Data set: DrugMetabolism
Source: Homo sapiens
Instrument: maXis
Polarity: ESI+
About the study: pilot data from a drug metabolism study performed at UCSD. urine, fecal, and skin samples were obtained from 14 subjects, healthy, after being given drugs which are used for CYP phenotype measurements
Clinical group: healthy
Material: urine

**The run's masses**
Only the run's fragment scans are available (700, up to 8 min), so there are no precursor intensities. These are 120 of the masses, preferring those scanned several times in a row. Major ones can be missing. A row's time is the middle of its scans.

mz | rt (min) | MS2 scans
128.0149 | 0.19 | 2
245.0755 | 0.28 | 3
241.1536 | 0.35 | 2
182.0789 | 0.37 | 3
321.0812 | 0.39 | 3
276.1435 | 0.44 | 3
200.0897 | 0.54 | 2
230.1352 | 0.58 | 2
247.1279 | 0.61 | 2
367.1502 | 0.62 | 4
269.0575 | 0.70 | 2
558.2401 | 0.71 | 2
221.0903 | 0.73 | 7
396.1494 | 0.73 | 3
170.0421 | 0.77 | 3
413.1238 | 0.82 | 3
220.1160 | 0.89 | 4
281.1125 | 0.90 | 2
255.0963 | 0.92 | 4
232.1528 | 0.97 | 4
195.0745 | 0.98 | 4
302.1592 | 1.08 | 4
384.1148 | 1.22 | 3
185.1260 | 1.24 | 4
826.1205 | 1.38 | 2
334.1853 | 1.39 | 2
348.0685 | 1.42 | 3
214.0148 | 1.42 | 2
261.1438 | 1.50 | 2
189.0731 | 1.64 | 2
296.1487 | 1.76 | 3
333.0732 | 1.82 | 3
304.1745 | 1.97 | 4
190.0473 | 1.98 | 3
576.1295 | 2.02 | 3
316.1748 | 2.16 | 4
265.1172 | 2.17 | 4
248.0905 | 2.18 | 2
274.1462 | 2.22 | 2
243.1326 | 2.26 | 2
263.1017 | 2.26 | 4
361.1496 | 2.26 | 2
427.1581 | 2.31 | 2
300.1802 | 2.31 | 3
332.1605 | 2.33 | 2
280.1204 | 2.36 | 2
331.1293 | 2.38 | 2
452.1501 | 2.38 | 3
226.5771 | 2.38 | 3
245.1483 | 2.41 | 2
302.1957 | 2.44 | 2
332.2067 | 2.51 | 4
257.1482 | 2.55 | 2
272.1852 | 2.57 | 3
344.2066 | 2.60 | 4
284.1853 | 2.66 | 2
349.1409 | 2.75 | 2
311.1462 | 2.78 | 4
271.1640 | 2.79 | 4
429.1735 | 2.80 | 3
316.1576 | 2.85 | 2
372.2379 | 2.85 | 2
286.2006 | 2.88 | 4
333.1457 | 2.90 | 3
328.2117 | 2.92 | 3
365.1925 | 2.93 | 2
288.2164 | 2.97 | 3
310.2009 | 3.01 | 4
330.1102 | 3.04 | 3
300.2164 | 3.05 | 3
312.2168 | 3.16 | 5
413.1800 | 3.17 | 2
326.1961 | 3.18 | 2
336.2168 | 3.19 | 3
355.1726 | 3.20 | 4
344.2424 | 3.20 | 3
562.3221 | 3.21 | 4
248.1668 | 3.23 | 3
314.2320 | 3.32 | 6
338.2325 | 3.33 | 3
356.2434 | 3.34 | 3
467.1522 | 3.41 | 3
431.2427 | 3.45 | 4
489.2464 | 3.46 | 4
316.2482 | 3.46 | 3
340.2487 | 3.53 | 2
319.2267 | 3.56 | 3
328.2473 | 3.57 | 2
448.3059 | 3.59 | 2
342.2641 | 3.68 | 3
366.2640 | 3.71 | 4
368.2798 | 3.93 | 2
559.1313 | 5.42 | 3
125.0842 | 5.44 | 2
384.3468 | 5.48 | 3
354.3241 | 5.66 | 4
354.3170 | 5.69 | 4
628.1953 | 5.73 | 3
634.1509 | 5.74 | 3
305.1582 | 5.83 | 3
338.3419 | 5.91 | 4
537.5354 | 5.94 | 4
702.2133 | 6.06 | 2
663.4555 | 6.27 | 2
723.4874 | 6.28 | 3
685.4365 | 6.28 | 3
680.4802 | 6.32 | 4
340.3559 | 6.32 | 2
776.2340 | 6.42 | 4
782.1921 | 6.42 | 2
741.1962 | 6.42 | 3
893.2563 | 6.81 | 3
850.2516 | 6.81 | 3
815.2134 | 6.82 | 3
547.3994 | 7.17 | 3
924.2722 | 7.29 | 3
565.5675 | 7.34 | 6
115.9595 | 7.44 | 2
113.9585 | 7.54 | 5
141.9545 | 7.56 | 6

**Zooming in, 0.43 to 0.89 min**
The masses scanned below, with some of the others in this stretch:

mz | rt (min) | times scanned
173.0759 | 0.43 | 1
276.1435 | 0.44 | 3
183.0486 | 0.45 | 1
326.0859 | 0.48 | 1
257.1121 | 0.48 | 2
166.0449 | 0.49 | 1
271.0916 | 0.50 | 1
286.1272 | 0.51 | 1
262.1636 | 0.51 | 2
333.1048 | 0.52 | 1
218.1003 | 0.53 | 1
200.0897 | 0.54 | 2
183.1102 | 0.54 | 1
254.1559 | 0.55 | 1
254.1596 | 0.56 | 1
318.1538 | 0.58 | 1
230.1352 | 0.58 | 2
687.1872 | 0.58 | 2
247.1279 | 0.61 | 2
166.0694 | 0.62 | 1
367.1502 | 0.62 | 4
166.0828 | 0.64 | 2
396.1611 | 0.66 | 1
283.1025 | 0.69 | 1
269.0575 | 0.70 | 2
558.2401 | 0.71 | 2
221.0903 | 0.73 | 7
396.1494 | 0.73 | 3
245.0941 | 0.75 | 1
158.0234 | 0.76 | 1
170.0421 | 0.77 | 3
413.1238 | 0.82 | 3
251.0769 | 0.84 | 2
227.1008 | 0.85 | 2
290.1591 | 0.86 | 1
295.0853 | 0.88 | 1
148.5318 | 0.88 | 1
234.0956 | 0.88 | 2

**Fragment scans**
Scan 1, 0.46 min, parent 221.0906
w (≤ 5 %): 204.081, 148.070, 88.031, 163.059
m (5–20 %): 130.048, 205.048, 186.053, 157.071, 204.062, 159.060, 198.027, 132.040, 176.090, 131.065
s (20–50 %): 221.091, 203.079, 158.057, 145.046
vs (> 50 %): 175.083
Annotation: Tentative composition C11H13N2O3+. A better scan would help confirm this.

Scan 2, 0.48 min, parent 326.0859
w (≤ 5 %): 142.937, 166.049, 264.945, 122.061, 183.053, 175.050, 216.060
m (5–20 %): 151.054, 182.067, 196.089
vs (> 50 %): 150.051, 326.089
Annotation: Ion formula C14H16NO8+; adduct and structure open. A better scan would help confirm this.

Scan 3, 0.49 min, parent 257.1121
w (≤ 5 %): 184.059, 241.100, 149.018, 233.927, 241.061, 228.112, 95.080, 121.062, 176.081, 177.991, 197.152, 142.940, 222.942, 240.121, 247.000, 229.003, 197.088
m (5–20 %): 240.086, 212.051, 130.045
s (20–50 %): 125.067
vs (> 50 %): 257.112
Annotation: Tentative composition C11H17N2O5+. A better scan would help confirm this.

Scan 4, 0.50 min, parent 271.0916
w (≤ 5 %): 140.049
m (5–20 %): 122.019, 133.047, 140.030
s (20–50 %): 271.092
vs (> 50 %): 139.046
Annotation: Ion C11H15N2O6+, likely [M+H]+ of C11H14N2O6; structure open.
Chance of each structure for C11H14N2O6 [M+H]+:
  1 Beta-ribofuranosylpyridin-4-one 3-carboxamide, NC(=O)c1cn(C2OC(CO)C(O)C2O)ccc1=O, p=0.14
  NC(=O)c1cccn(C2OC(CO)C(O)C2O)c1=O, p=0.06
  none of these, p=0.80

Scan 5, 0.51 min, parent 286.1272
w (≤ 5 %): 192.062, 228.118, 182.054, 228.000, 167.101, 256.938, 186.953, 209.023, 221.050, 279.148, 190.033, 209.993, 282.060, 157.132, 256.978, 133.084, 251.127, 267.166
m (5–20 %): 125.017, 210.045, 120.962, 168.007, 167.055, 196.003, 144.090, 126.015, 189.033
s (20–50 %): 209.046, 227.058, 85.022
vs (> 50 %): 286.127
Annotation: Ion formula C13H20NO6+; adduct and structure open. A better scan would help confirm this.

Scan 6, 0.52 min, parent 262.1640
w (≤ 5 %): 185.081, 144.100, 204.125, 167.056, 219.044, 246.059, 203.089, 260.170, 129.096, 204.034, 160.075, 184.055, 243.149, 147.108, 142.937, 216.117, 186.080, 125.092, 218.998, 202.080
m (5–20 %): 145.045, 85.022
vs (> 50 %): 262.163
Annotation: Ion C12H24NO5+, likely [M+H]+ of C12H23NO5; structure open.

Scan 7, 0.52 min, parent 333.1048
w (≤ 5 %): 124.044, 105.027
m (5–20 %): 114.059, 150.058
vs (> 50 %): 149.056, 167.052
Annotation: Reads as metal adduct ion.

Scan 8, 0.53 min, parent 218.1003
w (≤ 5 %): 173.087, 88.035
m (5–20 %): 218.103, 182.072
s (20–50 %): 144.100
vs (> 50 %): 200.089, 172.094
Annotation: Tentative composition C9H16NO5+. Another ion of the same compound would help confirm this.
Peak formulas, by exact mass:
  218.103 C9H16NO5+ (precursor)
  200.089 C9H14NO4+
  172.094 C8H14NO3+
  144.100 C7H14NO2+

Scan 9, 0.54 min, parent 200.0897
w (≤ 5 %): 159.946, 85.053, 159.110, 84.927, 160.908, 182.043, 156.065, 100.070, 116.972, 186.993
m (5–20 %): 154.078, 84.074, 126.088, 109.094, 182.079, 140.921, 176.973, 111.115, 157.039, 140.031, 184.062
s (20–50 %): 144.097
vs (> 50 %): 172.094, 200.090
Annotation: Ion formula C9H14NO4+; adduct and structure open. A better scan would help confirm this.

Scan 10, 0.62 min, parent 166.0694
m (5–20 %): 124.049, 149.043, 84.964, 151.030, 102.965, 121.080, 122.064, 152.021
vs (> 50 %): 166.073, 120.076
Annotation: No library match. Ranked ion formulas (unconfirmed): C5H12NO5+ 0.30. Neutral losses: NH3 to 149.043.

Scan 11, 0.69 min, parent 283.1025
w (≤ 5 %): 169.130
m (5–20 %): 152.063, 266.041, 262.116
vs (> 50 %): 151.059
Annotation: Ion formula C11H15N4O5+; adduct and structure open. A better scan would help confirm this.
Peak formulas, by exact mass:
  151.059 C5H11O5+

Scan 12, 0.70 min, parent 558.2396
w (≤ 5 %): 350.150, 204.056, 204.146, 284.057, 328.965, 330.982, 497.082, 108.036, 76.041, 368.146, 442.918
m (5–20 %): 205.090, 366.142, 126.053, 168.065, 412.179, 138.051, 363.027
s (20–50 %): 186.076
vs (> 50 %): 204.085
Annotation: Ion C22H40NO15+, likely [M+H]+ of C22H39NO15; structure open.
Chance of each structure for C22H39NO15 [M+H]+:
  COC1C(CO)OC(OC2C(O)C(CO)OC(O)C2NC(C)=O)C(OC2OC(C)C(O)C(O)C2OC)C1O, p=0.10
  none of these, p=0.90
Peak formulas, by exact mass:
  412.179 C16H30NO11+
  204.085 C8H14NO5+
  186.076 C8H12NO4+
  168.065 C8H10NO3+
  126.053 C6H8NO2+

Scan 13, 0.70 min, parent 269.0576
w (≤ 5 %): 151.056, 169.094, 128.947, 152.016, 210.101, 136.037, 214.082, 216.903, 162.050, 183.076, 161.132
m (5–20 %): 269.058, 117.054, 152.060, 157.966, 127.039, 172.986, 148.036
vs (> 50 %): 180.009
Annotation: Tentative composition C11H13N2O4S+. A better scan would help confirm this.
Peak formulas, by exact mass:
  269.058 C11H13N2O4S+ (precursor)
  180.009 C8H6NO2S+
  152.016 C7H6NOS+
  151.056 C9H11S+
  127.039 C6H7O3+
  117.054 C5H9O3+

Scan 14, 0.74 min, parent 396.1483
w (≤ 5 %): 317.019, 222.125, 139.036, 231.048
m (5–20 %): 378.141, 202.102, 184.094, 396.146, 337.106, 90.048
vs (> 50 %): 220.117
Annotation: Ion C15H26NO11+, likely [M+H]+ of C15H25NO11; structure open. A better scan would help confirm this.
Peak formulas, by exact mass:
  396.146 C15H26NO11+ (precursor)
  378.141 C15H24NO10+
  220.117 C9H18NO5+
  184.094 C9H14NO3+

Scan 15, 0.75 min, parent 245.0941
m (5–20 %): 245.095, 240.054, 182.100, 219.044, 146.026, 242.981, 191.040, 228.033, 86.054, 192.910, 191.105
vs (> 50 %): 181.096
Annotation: Ion C10H17N2O3S+, likely [M+H]+ of C10H16N2O3S; structure open. A better scan would help confirm this.
Peak formulas, by exact mass:
  245.095 C10H17N2O3S+ (precursor)
  181.096 C9H13N2O2+
  146.026 C5H8NO2S+

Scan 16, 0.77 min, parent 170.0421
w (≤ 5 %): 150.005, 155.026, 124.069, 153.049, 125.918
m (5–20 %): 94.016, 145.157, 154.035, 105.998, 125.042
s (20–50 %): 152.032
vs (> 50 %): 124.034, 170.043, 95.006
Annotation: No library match. No confident formula. Neutral losses: H2O to 152.032.

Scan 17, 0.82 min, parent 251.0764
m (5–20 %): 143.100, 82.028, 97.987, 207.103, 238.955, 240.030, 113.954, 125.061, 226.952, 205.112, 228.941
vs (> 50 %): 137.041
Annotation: Ion formula C10H11N4O4+; adduct and structure open. A better scan would help confirm this.
Chance of each structure:
  Inosine, O=c1nc[nH]c2c1ncn2C1OC(CO)C(O)C1O as [M+H-H2O]+, p=0.25
  O=c1[nH]cnc2c1ncn2C1OC(CO)=CC1O as [M+H]+, p=0.06
  none of these, p=0.69
Peak formulas, by exact mass:
  97.987 C3NO3+
  82.028 C4H4NO+

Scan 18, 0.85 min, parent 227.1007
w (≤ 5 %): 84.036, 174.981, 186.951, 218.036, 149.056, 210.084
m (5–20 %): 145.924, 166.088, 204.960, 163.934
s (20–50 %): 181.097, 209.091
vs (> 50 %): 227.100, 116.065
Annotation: Ion formula C10H15N2O4+; adduct and structure open. A better scan would help confirm this.

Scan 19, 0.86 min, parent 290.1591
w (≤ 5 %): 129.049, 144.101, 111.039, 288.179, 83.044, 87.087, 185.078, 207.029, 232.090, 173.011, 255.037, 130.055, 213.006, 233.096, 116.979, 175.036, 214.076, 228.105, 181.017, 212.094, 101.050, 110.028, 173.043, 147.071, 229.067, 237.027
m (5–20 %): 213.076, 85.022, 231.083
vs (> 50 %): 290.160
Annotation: Ion C13H24NO6+, likely [M+H]+ of C13H23NO6; structure open. A better scan would help confirm this.
Peak formulas, by exact mass:
  290.160 C13H24NO6+ (precursor)
  231.083 C10H15O6+
  213.076 C10H13O5+
  185.078 C9H13O4+
  173.043 C7H9O5+
  144.101 C7H14NO2+

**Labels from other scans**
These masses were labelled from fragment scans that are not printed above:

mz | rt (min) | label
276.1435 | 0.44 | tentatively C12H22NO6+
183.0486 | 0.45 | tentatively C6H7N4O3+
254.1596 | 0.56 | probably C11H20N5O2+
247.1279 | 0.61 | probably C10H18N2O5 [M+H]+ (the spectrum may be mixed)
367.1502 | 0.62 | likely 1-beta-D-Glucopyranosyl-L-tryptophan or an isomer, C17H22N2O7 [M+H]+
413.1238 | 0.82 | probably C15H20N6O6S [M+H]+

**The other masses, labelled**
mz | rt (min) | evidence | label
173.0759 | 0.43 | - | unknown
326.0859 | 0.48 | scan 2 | probably C14H16NO8+
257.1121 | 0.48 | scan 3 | tentatively C11H17N2O5+
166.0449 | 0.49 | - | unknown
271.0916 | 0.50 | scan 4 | probably C11H14N2O6 [M+H]+
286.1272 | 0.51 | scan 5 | probably C13H20NO6+
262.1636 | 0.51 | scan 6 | probably C12H23NO5 [M+H]+
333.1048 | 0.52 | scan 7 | probably a metal adduct ion
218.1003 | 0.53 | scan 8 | tentatively C9H16NO5+
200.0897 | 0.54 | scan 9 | probably C9H14NO4+
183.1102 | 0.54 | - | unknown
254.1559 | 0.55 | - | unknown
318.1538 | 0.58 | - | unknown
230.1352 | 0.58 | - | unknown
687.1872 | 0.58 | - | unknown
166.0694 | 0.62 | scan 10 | unknown
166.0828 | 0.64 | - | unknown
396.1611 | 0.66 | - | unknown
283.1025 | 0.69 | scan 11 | probably C11H15N4O5+
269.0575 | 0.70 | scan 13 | tentatively C11H13N2O4S+
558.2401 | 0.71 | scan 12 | probably C22H39NO15 [M+H]+
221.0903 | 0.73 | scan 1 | tentatively C11H13N2O3+
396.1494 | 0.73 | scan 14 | probably C15H25NO11 [M+H]+
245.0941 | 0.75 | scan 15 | probably C10H16N2O3S [M+H]+
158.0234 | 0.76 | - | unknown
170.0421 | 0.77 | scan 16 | unknown
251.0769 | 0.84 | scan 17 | probably C10H11N4O4+
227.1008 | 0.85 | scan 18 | probably C10H15N2O4+
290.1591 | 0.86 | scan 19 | probably C13H23NO6 [M+H]+
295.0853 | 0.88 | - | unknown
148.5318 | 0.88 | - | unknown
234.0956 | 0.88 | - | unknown